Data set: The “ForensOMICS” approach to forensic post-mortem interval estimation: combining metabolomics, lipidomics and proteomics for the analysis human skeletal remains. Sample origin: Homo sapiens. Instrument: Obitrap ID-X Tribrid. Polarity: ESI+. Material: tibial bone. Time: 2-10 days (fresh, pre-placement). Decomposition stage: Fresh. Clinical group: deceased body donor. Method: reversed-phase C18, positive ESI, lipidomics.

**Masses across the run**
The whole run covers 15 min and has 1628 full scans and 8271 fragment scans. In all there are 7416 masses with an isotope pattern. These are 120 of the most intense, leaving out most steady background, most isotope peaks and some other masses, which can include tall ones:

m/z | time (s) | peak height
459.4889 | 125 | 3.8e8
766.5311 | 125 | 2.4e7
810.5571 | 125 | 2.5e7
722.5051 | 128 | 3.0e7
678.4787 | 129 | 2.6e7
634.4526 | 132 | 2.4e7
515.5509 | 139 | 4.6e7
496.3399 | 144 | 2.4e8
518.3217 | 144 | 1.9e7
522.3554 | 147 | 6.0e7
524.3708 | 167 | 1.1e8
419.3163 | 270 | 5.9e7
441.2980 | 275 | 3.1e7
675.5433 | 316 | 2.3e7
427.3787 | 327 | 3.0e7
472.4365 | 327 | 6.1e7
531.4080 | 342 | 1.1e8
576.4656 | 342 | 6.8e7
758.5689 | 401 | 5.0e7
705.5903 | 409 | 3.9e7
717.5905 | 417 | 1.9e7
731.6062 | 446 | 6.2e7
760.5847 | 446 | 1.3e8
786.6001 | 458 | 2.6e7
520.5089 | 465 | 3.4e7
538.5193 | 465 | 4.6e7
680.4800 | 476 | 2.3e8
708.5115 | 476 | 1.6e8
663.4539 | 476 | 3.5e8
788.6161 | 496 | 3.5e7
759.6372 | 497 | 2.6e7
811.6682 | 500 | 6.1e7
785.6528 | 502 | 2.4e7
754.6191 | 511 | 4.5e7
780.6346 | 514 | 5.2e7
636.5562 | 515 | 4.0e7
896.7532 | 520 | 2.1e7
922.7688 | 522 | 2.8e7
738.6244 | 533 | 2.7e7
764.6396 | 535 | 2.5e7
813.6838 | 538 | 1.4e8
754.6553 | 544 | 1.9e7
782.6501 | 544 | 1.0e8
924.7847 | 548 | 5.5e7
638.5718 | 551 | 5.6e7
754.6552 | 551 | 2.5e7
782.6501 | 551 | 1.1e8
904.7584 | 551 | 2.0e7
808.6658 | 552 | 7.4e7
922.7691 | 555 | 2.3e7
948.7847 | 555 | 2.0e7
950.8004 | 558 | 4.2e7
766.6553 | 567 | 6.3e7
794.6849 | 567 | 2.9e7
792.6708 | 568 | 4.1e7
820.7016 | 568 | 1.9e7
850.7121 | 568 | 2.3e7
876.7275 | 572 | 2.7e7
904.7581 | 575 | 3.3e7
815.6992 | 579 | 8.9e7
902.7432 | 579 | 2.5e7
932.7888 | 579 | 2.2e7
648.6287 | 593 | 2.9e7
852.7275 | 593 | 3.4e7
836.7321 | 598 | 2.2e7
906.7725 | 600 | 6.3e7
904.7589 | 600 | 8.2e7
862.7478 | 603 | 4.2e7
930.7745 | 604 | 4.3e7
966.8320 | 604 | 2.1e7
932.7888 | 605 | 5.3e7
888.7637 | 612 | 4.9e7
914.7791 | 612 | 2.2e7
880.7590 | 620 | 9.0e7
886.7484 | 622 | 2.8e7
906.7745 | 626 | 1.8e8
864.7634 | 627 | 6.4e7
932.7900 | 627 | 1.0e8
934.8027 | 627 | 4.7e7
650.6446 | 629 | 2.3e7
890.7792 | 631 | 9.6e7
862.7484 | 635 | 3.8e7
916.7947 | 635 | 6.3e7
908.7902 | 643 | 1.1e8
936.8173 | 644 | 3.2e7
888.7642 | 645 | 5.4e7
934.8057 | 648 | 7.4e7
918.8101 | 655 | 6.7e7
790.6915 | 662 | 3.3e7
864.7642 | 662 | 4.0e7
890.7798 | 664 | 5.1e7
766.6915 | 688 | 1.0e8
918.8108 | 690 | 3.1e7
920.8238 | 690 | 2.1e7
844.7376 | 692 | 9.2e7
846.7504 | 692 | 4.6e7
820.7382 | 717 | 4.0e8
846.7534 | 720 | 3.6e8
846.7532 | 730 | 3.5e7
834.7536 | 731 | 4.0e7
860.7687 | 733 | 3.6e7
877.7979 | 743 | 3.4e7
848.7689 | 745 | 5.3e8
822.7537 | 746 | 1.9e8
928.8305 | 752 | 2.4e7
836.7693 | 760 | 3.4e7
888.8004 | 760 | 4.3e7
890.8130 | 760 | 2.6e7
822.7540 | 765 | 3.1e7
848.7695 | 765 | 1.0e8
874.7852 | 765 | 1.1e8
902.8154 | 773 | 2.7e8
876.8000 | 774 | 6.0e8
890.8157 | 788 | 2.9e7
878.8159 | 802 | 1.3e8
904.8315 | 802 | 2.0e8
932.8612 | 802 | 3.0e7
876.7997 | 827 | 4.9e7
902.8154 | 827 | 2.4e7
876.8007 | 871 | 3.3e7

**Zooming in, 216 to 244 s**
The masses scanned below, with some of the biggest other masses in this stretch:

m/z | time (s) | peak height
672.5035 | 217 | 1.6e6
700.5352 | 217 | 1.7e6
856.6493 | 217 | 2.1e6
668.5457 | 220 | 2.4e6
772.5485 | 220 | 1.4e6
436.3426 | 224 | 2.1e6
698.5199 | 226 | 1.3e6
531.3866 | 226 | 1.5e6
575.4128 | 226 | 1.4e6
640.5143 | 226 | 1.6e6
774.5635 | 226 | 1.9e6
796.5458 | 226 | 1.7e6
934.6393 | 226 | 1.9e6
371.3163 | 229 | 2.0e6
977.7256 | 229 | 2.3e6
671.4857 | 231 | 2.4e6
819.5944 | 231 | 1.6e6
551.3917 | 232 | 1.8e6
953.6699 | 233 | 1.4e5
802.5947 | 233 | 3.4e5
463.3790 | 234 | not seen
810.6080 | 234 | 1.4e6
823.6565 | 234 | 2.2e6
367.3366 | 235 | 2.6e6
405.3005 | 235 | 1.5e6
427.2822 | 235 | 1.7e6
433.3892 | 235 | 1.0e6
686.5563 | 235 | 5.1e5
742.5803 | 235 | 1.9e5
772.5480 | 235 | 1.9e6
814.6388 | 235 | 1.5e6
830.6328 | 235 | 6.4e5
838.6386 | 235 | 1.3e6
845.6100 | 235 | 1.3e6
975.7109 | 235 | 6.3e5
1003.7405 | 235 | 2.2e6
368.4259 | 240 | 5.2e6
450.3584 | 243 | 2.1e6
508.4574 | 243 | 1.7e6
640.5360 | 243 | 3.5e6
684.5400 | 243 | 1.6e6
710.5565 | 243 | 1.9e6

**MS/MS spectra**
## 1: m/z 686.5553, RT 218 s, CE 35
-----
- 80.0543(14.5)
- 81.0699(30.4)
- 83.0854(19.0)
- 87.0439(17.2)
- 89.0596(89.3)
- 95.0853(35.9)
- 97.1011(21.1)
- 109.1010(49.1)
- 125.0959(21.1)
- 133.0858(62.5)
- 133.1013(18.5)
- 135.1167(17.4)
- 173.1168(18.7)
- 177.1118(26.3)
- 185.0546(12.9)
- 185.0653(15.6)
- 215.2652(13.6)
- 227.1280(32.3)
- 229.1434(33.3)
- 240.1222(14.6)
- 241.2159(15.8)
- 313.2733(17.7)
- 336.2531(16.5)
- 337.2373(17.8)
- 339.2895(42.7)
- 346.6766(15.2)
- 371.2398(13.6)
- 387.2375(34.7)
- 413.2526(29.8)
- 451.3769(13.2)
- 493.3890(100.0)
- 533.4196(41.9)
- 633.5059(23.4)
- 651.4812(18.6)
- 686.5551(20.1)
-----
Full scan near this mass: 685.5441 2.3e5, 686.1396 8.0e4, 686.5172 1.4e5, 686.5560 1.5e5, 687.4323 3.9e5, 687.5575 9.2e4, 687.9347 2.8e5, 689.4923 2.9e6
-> Tentative composition C39H76NO8+. Another ion of the same compound would help confirm this. (p = 0.55) The spectrum may be mixed.
Peaks:
686.5551: C39H76NO8+ precursor
633.5059: C39H69O6+ (loss of 2 H2O + NH3)
451.3769: C28H51O4+
387.2375: C20H35O7+
339.2895: C21H39O3+
337.2373: C20H33O4+
336.2531: C20H34NO3+
313.2733: C19H37O3+
241.2159: C15H29O2+
240.1222: C12H18NO4+
229.1434: C12H21O4+
227.1280: C12H19O4+
185.0653: C5H13O7+
173.1168: C9H17O3+
135.1167: C10H15+
125.0959: C8H13O+
109.1010: C8H13+
97.1011: C7H13+
95.0853: C7H11+
87.0439: C4H7O2+
83.0854: C6H11+
81.0699: C6H9+

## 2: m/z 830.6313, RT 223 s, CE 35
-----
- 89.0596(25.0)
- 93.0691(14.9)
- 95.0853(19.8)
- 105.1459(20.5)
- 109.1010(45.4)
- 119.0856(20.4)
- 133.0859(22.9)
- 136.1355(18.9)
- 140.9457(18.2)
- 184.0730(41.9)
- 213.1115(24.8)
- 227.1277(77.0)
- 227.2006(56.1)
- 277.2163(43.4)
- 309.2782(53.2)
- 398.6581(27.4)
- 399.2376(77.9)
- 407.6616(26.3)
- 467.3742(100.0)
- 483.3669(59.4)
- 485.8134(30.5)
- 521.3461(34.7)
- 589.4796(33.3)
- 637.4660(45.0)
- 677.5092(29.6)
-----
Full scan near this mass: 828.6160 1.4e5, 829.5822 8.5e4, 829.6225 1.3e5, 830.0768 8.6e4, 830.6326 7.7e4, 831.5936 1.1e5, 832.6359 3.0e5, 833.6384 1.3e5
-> Small ions: 119.0856 C9H11+, 109.1010 C8H13+, 95.0853 C7H11+, 93.0691 C7H9+, 89.0596 C4H9O2+. The spectrum may be mixed.

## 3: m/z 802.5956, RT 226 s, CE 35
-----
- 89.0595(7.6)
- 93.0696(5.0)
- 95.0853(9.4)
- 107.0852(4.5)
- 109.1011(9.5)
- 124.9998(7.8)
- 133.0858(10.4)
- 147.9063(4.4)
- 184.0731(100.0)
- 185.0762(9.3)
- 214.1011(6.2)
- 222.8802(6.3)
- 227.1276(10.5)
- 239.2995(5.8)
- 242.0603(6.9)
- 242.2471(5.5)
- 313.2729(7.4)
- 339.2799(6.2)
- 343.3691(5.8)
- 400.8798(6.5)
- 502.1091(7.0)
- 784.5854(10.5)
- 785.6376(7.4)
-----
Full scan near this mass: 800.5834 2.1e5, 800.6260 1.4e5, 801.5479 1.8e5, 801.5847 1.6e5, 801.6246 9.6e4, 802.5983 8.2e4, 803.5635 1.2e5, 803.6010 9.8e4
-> Mass differences fit H2O to 784.5854. Small ions: 109.1011 C8H13+, 95.0853 C7H11+, 89.0595 C4H9O2+.

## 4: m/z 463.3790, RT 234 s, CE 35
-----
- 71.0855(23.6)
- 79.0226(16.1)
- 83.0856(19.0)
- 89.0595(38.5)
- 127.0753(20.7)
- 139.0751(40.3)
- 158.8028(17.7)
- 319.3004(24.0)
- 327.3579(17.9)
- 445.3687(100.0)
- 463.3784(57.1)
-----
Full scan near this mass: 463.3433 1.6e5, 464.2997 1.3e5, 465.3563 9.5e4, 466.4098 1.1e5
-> Tentative composition C29H51O4+. A better scan would help confirm this.

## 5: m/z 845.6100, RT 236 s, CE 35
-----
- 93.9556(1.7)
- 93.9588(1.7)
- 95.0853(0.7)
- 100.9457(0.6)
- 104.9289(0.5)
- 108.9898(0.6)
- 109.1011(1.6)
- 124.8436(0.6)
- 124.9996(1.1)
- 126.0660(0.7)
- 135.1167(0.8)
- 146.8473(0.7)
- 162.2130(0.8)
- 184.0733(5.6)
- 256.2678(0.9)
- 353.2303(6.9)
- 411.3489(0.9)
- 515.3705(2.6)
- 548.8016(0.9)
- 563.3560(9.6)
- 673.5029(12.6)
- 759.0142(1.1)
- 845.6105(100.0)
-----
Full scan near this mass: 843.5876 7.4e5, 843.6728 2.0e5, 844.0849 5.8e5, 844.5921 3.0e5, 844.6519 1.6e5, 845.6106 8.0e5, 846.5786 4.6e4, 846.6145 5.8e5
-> Small ions: 135.1167 C10H15+, 126.0660 C5H8N3O+, 109.1011 C8H13+, 95.0853 C7H11+.

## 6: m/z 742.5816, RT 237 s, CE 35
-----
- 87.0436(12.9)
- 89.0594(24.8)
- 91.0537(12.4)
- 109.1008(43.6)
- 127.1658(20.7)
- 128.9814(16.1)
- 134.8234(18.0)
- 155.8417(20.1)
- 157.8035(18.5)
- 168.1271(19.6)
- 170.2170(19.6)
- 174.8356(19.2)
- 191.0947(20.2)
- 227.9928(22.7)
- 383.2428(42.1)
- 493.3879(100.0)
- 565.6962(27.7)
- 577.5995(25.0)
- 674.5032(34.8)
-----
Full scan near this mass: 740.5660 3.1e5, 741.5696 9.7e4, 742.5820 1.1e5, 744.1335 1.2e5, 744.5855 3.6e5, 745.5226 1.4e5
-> Tentative composition C42H80NO9+.

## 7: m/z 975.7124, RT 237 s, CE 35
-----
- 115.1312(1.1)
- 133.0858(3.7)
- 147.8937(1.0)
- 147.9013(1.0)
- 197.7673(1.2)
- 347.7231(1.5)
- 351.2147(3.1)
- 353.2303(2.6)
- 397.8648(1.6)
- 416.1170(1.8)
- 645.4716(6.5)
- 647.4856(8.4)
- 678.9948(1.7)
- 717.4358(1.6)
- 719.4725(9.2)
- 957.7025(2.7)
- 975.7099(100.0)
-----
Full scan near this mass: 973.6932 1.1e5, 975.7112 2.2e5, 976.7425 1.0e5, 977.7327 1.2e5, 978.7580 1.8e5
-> Mass differences fit H2O to 957.7025.

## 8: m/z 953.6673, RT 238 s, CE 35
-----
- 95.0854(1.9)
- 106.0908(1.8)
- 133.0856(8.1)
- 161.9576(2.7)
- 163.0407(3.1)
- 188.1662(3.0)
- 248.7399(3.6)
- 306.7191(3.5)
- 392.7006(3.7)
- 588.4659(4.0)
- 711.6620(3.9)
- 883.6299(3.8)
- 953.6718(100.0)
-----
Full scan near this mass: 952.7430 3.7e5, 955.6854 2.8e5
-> Small ions: 95.0854 C7H11+.

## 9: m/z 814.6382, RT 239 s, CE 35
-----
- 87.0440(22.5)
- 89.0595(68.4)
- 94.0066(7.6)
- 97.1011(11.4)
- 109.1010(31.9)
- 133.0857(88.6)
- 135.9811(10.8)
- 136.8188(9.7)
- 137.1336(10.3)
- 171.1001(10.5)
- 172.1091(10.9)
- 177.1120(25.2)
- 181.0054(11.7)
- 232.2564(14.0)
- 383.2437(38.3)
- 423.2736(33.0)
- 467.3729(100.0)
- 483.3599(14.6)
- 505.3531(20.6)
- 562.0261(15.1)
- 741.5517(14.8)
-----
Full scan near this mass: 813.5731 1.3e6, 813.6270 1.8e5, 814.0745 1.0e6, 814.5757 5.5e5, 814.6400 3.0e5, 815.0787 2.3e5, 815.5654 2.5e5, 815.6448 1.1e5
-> Small ions: 109.1010 C8H13+, 97.1011 C7H13+, 89.0595 C4H9O2+, 87.0440 C4H7O2+. The spectrum may be mixed.

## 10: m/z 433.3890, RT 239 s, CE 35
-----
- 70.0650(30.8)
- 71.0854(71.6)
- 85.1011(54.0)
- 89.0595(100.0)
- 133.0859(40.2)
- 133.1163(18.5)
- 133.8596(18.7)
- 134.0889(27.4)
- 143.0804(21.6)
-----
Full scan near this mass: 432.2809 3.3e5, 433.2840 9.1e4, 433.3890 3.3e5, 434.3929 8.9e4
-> Small ions: 89.0595 C4H9O2+, 85.1011 C6H13+, 71.0854 C5H11+, 70.0650 C4H8N+.

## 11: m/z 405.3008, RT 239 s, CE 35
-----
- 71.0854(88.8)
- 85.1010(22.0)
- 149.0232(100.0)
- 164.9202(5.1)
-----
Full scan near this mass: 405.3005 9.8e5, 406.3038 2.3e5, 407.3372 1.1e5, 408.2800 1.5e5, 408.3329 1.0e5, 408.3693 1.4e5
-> [M+H]+ of C25H40O4; a weak lead is 2-O-(6-methylheptyl) 1-O-nonyl benzene-1,2-dicarboxylate, CCCCCCCCCOC(=O)c1ccccc1C(=O)OCCCCCC(C)C or something close to it. (p = 0.52).
Peaks:
149.0232: C8H5O3+
85.1010: C6H13+
71.0854: C5H11+

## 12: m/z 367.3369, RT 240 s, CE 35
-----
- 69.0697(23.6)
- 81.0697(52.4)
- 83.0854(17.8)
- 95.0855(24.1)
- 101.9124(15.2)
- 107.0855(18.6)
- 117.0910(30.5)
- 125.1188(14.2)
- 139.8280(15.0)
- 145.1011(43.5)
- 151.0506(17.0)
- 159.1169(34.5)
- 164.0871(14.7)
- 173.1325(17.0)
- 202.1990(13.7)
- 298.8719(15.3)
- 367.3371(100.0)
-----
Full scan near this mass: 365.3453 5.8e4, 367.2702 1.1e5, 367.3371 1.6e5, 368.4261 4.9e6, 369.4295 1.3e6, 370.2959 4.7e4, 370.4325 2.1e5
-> Ion formula C27H43+; adduct and structure open. A better scan would help confirm this. (p = 0.95).
Ranked candidates for C27H46O2 [M+H-2H2O]+:
7alpha-Hydroxycholesterol, CC(C)CCCC(C)C1CCC2C3C(O)C=C4CC(O)CCC4(C)C3CCC12C (0.19)
4beta-hydroxy-cholesterol (LMST01010014), CC(C)CCCC(C)C1CCC2C3CC=C4C(O)C(O)CCC4(C)C3CCC12C (0.07)
CC(C)CCCC(C)C1CCC2C3C=CC4(O)CC(O)CCC4(C)C3CCC12C (0.06)
25-Hydroxycholesterol, CC(CCCC(C)(C)O)C1CCC2C3CC=C4CC(O)CCC4(C)C3CCC12C (0.05)
CC(C)CCCC(C)C1CCC2C3CC=C4CC(O)CCC4(C)C3C(O)CC12C (0.04)
other (0.59)
Peaks:
367.3371: C27H43+ precursor
173.1325: C13H17+ (loss of C14H26)
159.1169: C12H15+
145.1011: C11H13+
107.0855: C8H11+
95.0855: C7H11+
83.0854: C6H11+
81.0697: C6H9+
69.0697: C5H9+

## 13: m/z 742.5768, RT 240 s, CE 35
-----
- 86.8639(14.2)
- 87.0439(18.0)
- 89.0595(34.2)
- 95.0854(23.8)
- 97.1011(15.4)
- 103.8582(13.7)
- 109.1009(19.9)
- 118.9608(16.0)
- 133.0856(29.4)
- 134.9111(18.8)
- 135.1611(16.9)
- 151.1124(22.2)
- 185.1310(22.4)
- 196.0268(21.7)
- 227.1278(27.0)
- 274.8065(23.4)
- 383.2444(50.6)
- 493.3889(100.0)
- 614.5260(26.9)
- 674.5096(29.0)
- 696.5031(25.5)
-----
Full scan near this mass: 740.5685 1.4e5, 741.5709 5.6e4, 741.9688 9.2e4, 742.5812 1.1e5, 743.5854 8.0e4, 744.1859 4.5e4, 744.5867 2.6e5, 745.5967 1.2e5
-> Small ions: 109.1009 C8H13+, 97.1011 C7H13+, 95.0854 C7H11+, 89.0595 C4H9O2+, 87.0439 C4H7O2+.

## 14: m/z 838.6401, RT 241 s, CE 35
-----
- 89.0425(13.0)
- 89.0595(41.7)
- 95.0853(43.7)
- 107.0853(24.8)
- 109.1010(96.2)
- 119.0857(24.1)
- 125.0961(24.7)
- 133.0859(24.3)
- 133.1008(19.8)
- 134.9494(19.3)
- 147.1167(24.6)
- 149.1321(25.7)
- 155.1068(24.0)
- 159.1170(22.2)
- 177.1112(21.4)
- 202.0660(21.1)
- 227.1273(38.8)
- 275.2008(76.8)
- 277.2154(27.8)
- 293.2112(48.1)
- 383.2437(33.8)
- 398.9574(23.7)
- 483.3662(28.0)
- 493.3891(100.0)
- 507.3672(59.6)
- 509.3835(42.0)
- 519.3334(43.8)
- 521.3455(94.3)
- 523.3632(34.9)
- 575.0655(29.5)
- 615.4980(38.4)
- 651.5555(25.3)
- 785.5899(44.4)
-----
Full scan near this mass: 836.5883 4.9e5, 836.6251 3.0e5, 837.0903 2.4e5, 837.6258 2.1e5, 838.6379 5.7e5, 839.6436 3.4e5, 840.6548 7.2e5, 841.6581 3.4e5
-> Small ions: 159.1170 C12H15+, 155.1068 C9H15O2+, 149.1321 C11H17+, 147.1167 C11H15+, 125.0961 C8H13O+, 119.0857 C9H11+, 109.1010 C8H13+, 107.0853 C8H11+, 95.0853 C7H11+, 89.0595 C4H9O2+.

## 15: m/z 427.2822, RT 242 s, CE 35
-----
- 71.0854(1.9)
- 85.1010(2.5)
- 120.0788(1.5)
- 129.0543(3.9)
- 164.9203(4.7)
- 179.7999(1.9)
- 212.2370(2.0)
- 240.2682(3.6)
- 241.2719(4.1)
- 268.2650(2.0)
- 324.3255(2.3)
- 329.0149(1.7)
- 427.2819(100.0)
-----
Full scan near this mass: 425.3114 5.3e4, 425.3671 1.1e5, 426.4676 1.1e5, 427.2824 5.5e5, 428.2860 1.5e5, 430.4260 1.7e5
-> Elutes with scan 11, and the two masses fit one molecule, C25H40O4, as [M+H]+ there and [M+Na]+ here. That would make the ion C25H40NaO4+.

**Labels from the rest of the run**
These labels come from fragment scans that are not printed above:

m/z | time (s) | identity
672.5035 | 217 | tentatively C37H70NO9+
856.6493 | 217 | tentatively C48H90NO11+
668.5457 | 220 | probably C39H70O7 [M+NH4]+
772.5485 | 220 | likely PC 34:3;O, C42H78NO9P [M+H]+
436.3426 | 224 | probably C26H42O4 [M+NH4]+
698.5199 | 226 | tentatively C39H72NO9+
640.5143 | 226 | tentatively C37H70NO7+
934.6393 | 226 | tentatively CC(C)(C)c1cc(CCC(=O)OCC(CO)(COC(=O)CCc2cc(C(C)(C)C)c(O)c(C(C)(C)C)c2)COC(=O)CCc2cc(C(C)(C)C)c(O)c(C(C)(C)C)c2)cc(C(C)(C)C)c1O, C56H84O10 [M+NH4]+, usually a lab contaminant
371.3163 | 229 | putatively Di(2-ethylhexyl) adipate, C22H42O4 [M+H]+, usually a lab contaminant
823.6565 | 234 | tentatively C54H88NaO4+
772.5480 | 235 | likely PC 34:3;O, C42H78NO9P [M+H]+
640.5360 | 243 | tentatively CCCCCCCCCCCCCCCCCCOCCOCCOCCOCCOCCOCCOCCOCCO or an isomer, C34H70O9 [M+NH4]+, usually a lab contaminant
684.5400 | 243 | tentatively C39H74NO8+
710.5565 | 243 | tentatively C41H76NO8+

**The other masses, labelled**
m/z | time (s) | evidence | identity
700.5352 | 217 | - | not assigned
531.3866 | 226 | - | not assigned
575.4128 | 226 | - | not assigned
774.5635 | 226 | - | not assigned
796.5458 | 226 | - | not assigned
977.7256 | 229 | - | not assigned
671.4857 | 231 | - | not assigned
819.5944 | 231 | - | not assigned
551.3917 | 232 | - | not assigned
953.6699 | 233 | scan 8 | not assigned
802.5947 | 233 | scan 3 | not assigned
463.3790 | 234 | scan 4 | tentatively C29H51O4+ (not in the survey scan, so doubtful)
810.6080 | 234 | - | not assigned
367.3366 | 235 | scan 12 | probably C27H43+
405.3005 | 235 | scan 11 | tentatively 2-O-(6-methylheptyl) 1-O-nonyl benzene-1,2-dicarboxylate or an isomer, C25H40O4 [M+H]+, usually a lab contaminant
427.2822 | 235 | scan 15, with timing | probably [M+Na]+ of the molecule that gives 405.3005 (C25H40O4), usually a lab contaminant
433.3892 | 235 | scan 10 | not assigned
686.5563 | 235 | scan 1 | tentatively C39H76NO8+ (the spectrum may be mixed)
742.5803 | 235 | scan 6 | tentatively C42H80NO9+
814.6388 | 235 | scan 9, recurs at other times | not assigned (perhaps background, or a peak's tail)
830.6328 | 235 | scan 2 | not assigned
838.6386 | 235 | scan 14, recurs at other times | not assigned (perhaps background, or a peak's tail)
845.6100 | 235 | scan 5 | not assigned
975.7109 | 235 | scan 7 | not assigned
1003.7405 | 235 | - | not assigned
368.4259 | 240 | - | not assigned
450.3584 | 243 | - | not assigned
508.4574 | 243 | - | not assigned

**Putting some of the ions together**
- At 235 s, 2 masses probably come from one molecule, tentatively 2-O-(6-methylheptyl) 1-O-nonyl benzene-1,2-dicarboxylate or an isomer (C25H40O4), usually a lab contaminant: 405.3005 [M+H]+ and 427.2822 [M+Na]+.